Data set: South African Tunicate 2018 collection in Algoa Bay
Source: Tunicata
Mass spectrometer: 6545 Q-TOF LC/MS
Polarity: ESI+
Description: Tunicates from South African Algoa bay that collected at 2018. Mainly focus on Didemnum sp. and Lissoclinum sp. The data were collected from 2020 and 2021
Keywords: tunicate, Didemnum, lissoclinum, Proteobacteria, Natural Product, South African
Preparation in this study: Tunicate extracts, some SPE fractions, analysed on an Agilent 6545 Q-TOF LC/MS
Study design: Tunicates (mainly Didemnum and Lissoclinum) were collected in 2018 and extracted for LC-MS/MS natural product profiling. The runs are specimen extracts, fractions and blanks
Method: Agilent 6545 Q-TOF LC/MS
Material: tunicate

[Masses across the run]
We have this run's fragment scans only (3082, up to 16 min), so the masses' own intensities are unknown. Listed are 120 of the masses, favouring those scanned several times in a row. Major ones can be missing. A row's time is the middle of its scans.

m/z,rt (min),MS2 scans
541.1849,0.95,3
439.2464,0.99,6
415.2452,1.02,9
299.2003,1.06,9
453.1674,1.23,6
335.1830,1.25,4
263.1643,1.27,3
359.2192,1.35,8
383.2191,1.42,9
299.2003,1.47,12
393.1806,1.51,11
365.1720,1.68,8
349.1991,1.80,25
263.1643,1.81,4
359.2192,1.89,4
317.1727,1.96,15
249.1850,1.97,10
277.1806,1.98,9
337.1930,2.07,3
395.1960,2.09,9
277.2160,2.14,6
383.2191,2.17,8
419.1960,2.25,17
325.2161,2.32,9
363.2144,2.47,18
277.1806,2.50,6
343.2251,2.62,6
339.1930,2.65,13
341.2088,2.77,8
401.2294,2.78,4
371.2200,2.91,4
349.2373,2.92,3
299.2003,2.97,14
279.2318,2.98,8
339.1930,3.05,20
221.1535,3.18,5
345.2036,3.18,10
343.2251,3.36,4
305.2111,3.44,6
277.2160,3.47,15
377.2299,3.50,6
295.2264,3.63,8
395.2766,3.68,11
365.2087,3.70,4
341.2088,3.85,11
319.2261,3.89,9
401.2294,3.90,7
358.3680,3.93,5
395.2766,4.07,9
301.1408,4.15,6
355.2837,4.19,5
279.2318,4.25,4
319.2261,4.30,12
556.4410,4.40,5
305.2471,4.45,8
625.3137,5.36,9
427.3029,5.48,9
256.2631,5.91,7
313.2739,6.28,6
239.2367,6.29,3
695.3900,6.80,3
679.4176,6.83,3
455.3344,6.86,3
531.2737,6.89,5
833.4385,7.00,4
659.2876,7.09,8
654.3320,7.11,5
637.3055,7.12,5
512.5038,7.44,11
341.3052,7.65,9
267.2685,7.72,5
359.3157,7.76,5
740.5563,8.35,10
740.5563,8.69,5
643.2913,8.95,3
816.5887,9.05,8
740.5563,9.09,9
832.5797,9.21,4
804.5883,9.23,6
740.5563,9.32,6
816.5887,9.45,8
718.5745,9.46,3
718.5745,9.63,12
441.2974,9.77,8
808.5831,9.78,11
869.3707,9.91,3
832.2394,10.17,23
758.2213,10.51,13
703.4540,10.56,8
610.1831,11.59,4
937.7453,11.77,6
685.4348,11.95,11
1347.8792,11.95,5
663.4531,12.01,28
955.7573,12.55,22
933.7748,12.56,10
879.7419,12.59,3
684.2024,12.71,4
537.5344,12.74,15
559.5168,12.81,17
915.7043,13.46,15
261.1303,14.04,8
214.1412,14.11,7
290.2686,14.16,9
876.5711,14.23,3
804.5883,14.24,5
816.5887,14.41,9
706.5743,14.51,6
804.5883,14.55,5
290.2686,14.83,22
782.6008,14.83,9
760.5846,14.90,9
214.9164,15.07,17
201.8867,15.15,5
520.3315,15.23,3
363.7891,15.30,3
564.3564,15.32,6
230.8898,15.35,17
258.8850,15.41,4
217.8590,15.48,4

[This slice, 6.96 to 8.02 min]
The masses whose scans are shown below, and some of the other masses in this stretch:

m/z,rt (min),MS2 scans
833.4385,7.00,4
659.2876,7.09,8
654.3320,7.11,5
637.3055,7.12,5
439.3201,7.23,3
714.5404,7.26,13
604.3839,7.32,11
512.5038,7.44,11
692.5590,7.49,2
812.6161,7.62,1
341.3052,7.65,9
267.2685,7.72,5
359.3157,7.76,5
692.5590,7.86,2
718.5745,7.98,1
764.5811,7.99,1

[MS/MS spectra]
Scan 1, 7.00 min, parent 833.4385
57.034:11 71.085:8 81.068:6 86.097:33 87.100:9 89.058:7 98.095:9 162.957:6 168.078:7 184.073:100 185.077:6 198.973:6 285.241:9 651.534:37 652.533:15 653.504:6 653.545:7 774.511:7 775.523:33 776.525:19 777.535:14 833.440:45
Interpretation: By mass alone: 86.097 C5H12N+, 71.085 C5H11+, 57.034 C3H5O+.

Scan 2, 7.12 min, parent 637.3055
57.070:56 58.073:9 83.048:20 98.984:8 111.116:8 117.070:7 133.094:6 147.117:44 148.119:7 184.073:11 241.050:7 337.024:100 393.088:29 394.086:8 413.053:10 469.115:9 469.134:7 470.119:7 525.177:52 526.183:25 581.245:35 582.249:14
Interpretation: Best ion formula, uncertain: C33H51O8P2+.
Peak formulas, by exact mass: 57.070 C4H9+; 98.984 H4O4P+; 111.116 C8H15+; 117.070 C9H9+; 147.117 C11H15+; 241.050 C14H9O4+; 337.024 C11H15O8P2+; 393.088 C15H23O8P2+; 413.053 C17H19O8P2+; 469.115 C21H27O8P2+; 525.177 C25H35O8P2+; 581.245 C29H43O8P2+ loss of C4H8

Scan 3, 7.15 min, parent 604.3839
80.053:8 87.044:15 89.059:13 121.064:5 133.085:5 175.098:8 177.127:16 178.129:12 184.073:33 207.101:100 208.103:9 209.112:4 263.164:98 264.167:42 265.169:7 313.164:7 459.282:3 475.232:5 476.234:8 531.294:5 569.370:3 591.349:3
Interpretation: By mass alone: 89.059 C4H9O2+, 87.044 C4H7O2+.

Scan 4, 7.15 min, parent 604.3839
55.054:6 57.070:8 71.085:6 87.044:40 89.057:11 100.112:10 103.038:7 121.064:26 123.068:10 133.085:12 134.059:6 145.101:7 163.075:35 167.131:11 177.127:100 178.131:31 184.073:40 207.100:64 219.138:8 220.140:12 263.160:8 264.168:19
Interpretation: By mass alone: 145.101 C11H13+, 100.112 C6H14N+, 87.044 C4H7O2+, 71.085 C5H11+, 57.070 C4H9+, 55.054 C4H7+.

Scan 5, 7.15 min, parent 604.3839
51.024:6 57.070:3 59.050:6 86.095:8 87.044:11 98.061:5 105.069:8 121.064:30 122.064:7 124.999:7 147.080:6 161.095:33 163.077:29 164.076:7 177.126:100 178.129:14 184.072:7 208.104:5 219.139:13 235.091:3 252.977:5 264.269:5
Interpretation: Tentatively Cc1cc(CCC(=O)OCCOCCOCCOC(=O)CCc2cc(C)c(O)c(C(C)(C)C)c2)cc(C(C)(C)C)c1O (C34H50O8, [M+NH4]+). This scan alone may not settle the call.
Peak formulas, by exact mass: 59.050 C3H7O+; 87.044 C4H7O2+; 121.064 C8H9O+; 147.080 C10H11O+; 177.126 C12H17O+; 219.139 C14H19O2+; 264.269 C18H34N+
Chance of each structure for C34H50O8 [M+NH4]+: 0.65 Cc1cc(CCC(=O)OCCOCCOCCOC(=O)CCc2cc(C)c(O)c(C(C)(C)C)c2)cc(C(C)(C)C)c1O; 0.03 Cc1cc(O)c(C(C)(C)C)cc1CCC(=O)OCCOCCOCCOC(=O)CCc1cc(C(C)(C)C)c(O)cc1C; 0.03 CCCCc1cc(CCC(=O)OCCOCCOCCOC(=O)CCc2cc(C)c(O)c(CCCC)c2)cc(C)c1O; 0.29 other

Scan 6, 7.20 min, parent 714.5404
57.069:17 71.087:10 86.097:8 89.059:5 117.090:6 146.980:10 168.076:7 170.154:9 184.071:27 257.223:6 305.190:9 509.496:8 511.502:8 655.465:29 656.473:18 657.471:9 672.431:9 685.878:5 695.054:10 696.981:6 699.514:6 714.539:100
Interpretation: Best ion formula, uncertain: C38H78NNaO7P+.
Peak formulas, by exact mass: 86.097 C5H12N+; 117.090 C6H13O2+; 170.154 C10H20NO+; 509.496 C36H63N+•; 655.465 C35H69NaO7P+ loss of C3H9N; 714.539 precursor

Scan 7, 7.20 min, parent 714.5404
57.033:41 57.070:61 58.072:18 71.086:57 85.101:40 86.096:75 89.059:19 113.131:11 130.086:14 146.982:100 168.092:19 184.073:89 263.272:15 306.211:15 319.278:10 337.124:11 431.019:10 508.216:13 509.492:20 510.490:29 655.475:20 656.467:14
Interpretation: Best ion formula, uncertain: C38H78NNaO7P+.
Peak formulas, by exact mass: 57.033 C3H5O+; 57.070 C4H9+; 71.086 C5H11+; 85.101 C6H13+; 86.096 C5H12N+; 130.086 C6H12NO2+; 146.982 C2H5NaO4P+; 168.092 C13H12+•; 509.492 C33H65O3+; 510.490 C32H64NO3+

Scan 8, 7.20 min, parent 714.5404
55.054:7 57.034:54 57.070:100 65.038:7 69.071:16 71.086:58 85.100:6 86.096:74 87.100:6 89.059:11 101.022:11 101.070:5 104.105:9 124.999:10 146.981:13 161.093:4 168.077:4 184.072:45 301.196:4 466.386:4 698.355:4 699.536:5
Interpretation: Best ion formula, uncertain: C38H78NNaO7P+. Class: Glycerophospholipids.
Peak formulas, by exact mass: 55.054 C4H7+; 57.034 C3H5O+; 57.070 C4H9+; 65.038 C5H5+; 71.086 C5H11+; 85.100 C6H13+; 86.096 C5H12N+; 146.981 C2H5NaO4P+; 466.386 C26H53NNaO4+

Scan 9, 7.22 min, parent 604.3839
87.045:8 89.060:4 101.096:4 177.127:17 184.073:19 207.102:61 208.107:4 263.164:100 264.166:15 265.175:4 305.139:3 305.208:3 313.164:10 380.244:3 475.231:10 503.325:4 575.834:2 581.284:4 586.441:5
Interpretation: Likely Cc1cc(CCC(=O)OCCOCCOCCOC(=O)CCc2cc(C)c(O)c(C(C)(C)C)c2)cc(C(C)(C)C)c1O (C34H50O8, [M+NH4]+).
Peak formulas, by exact mass: 87.045 C4H7O2+; 101.096 C6H13O+; 177.127 C12H17O+ (piece *Cc1cc(C)c(O)c(C(C)(C)C)c1); 207.102 C12H15O3+; 263.164 C16H23O3+ (piece *CCOC(=O)CCc1cc(C)c(O)c(C(C)(C)C)c1); 313.164 C16H25O6+; 475.231 C26H35O8+
Chance of each structure for C34H50O8 [M+NH4]+: 0.71 Cc1cc(CCC(=O)OCCOCCOCCOC(=O)CCc2cc(C)c(O)c(C(C)(C)C)c2)cc(C(C)(C)C)c1O; 0.05 Cc1cc(O)c(C(C)(C)C)cc1CCC(=O)OCCOCCOCCOC(=O)CCc1cc(C(C)(C)C)c(O)cc1C; 0.24 other

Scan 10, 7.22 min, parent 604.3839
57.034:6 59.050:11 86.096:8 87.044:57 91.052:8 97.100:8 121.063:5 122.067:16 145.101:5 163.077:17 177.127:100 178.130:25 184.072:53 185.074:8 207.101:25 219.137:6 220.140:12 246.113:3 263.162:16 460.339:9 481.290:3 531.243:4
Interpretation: By mass alone: 145.101 C11H13+, 87.044 C4H7O2+, 86.096 C5H12N+, 57.034 C3H5O+.

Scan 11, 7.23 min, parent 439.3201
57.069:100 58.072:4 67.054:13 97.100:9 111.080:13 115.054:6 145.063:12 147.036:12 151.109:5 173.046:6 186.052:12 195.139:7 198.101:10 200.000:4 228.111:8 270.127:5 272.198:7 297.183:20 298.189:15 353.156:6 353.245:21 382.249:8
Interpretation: Best ion formula, uncertain: C29H43O3+.
Peak formulas, by exact mass: 57.069 C4H9+; 67.054 C5H7+; 97.100 C7H13+; 111.080 C7H11O+; 115.054 C9H7+; 297.183 C20H25O2+

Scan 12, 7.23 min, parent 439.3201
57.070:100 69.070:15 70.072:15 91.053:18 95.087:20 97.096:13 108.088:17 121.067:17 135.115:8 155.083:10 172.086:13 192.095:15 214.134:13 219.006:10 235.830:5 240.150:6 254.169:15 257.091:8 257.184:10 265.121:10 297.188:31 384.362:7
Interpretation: Best ion formula, uncertain: C29H43O3+. This scan alone may not settle the call.

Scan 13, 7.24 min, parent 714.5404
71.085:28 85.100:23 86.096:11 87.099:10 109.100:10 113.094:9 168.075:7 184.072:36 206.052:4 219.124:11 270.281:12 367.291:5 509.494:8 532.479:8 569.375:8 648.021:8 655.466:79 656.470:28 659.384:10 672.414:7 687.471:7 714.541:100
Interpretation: A weak lead: LPC 30:0 or its isomer PC O-30:0, C38H78NO7P, [M+Na]+.
Peak formulas, by exact mass: 71.085 C5H11+; 86.096 C5H12N+; 509.494 C33H65O3+; 655.466 C35H69NaO7P+ loss of C3H9N; 714.541 precursor

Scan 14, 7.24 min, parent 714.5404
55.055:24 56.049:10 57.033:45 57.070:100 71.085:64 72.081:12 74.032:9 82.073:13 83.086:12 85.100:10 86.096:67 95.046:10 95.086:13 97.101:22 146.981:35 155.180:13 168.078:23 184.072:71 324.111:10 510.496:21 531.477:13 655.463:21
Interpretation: Best ion formula, uncertain: C38H78NNaO7P+.
Peak formulas, by exact mass: 55.055 C4H7+; 56.049 C3H6N+; 57.033 C3H5O+; 57.070 C4H9+; 71.085 C5H11+; 72.081 C4H10N+; 83.086 C6H11+; 85.100 C6H13+; 86.096 C5H12N+; 95.046 C4H8NaO+; 95.086 C7H11+; 97.101 C7H13+; 155.180 C11H23+; 655.463 C35H69NaO7P+ loss of C3H9N

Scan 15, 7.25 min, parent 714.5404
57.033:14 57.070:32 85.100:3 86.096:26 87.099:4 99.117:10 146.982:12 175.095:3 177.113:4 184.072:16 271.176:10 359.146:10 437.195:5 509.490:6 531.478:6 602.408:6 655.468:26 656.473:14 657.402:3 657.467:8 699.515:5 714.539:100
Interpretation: Likely the lipid PC O-30:0 (C38H78NO7P, [M+Na]+).
Peak formulas, by exact mass: 57.033 C3H5O+; 57.070 C4H9+; 86.096 C5H12N+; 99.117 C7H15+; 146.982 C2H5NaO4P+; 175.095 C8H15O4+; 531.478 C35H63O3+; 655.468 C35H69NaO7P+ loss of C3H9N; 714.539 precursor

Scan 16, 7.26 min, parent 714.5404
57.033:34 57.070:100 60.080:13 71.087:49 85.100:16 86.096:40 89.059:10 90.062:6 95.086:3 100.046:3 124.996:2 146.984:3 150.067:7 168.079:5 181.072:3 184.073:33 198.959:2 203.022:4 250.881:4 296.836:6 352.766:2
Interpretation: Best ion formula, uncertain: C38H78NNaO7P+. Class: Glycerophospholipids.
Peak formulas, by exact mass: 57.033 C3H5O+; 57.070 C4H9+; 60.080 C3H10N+; 86.096 C5H12N+

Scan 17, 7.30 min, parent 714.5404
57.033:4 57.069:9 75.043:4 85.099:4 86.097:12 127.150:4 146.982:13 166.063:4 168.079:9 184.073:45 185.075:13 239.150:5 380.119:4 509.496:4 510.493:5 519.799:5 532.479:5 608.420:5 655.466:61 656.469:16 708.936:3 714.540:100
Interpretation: C38H78NNaO7P+; most likely C38H78NO7P as [M+Na]+. No structure assigned.
Peak formulas, by exact mass: 57.033 C3H5O+; 57.069 C4H9+; 86.097 C5H12N+; 146.982 C2H5NaO4P+; 655.466 C35H69NaO7P+ loss of C3H9N; 714.540 precursor

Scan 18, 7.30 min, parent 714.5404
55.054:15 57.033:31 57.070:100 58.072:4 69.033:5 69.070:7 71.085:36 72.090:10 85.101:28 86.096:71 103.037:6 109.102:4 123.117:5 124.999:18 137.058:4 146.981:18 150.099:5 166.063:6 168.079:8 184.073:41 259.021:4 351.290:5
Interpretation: Best ion formula, uncertain: C38H78NNaO7P+. Class: Glycerophospholipids.
Peak formulas, by exact mass: 55.054 C4H7+; 57.033 C3H5O+; 57.070 C4H9+; 69.033 C4H5O+; 69.070 C5H9+; 71.085 C5H11+; 85.101 C6H13+; 86.096 C5H12N+; 123.117 C9H15+; 146.981 C2H5NaO4P+; 168.079 C5H15NO3P+; 351.290 C22H39O3+

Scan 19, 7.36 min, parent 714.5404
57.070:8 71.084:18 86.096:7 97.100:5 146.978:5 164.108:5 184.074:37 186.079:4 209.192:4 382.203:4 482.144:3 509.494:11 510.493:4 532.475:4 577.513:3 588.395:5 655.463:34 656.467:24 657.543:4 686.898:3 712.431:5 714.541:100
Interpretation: Best ion formula, uncertain: C38H78NNaO7P+.
Peak formulas, by exact mass: 57.070 C4H9+; 86.096 C5H12N+; 164.108 C10H14NO+; 509.494 C33H65O3+; 655.463 C35H69NaO7P+ loss of C3H9N; 714.541 precursor

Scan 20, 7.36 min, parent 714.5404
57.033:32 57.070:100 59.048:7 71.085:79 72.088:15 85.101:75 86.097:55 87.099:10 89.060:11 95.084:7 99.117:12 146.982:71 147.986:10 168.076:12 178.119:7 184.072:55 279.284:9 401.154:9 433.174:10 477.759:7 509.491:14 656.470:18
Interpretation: Best ion formula, uncertain: C38H78NNaO7P+.
Peak formulas, by exact mass: 57.033 C3H5O+; 57.070 C4H9+; 59.048 C3H7O+; 71.085 C5H11+; 85.101 C6H13+; 86.097 C5H12N+; 99.117 C7H15+; 146.982 C2H5NaO4P+; 178.119 C9H17NNaO+; 509.491 C33H65O3+

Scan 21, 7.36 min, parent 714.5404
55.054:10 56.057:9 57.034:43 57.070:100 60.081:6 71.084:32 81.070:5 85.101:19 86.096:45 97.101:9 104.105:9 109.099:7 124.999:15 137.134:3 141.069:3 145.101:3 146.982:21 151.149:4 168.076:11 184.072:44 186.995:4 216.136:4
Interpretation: Best ion formula, uncertain: C38H78NNaO7P+.
Peak formulas, by exact mass: 55.054 C4H7+; 57.034 C3H5O+; 57.070 C4H9+; 60.081 C3H10N+; 81.070 C6H9+; 85.101 C6H13+; 86.096 C5H12N+; 97.101 C7H13+; 146.982 C2H5NaO4P+

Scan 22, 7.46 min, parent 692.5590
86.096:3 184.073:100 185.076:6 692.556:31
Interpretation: Lipid: PC O-30:0 (C38H78NO7P, [M+H]+).
Peak formulas, by exact mass: 184.073 C5H15NO4P+; 692.556 precursor

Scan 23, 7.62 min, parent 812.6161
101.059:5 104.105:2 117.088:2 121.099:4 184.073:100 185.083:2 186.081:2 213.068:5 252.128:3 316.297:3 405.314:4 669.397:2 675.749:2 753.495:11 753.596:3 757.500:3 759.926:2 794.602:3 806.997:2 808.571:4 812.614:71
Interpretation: Level 3: PC 38:3 | C46H86NO8P | [M+H]+.
Peak formulas, by exact mass: 184.073 C5H15NO4P+; 213.068 C10H14O3P+; 812.614 precursor

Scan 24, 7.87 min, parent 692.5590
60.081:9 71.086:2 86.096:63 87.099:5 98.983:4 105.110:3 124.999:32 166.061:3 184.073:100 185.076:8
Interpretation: Lipid: PC O-30:0 (C38H78NO7P, [M+H]+). Only the total of carbons and double bonds is known.
Peak formulas, by exact mass: 60.081 C3H10N+; 86.096 C5H12N+; 124.999 C2H6O4P+; 184.073 C5H15NO4P+

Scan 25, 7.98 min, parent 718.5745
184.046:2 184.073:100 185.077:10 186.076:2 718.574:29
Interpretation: ether phosphatidylcholine; PC O-32:1; C40H80NO7P; [M+H]+.
Peak formulas, by exact mass: 184.073 C5H15NO4P+; 718.574 precursor

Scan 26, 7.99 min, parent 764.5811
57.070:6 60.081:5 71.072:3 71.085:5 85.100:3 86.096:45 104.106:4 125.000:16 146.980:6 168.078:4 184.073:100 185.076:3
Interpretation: A weak lead: PC 33:0;O, C41H82NO9P, [M+H]+.
Peak formulas, by exact mass: 57.070 C4H9+; 60.081 C3H10N+; 71.085 C5H11+; 86.096 C5H12N+; 125.000 C2H6O4P+; 184.073 C5H15NO4P+

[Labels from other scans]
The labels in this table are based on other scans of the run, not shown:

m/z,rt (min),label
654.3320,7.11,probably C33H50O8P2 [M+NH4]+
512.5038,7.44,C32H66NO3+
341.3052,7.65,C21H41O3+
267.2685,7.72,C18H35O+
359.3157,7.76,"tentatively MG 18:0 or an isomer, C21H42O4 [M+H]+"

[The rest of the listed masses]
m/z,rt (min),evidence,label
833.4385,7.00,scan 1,unknown
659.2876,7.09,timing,probably [M+Na]+ of the molecule that gives 654.3320 (C33H50O8P2)
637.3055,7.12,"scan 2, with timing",probably [M+H]+ of the molecule that gives 654.3320 (C33H50O8P2)
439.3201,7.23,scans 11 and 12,tentatively C29H43O3+
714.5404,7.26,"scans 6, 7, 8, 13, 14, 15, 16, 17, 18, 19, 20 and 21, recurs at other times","likely PC O-30:0, C38H78NO7P [M+Na]+ (perhaps background, or a peak's tail)"
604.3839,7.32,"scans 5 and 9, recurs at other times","likely Cc1cc(CCC(=O)OCCOCCOCCOC(=O)CCc2cc(C)c(O)c(C(C)(C)C)c2)cc(C(C)(C)C)c1O, C34H50O8 [M+NH4]+, usually a lab contaminant (perhaps background, or a peak's tail)"
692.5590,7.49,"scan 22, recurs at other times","PC O-30:0, C38H78NO7P [M+H]+ (perhaps background, or a peak's tail)"
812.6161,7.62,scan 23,"PC 38:3, C46H86NO8P [M+H]+"
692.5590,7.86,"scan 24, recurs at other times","PC O-30:0, C38H78NO7P [M+H]+ (perhaps background, or a peak's tail)"
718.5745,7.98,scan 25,"PC O-32:1, C40H80NO7P [M+H]+"
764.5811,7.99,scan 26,"tentatively PC 33:0;O, C41H82NO9P [M+H]+"

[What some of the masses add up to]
- At 7.11 min, 3 masses probably come from one molecule, C33H50O8P2: 654.3320 [M+NH4]+, 637.3055 [M+H]+ and 659.2876 [M+Na]+.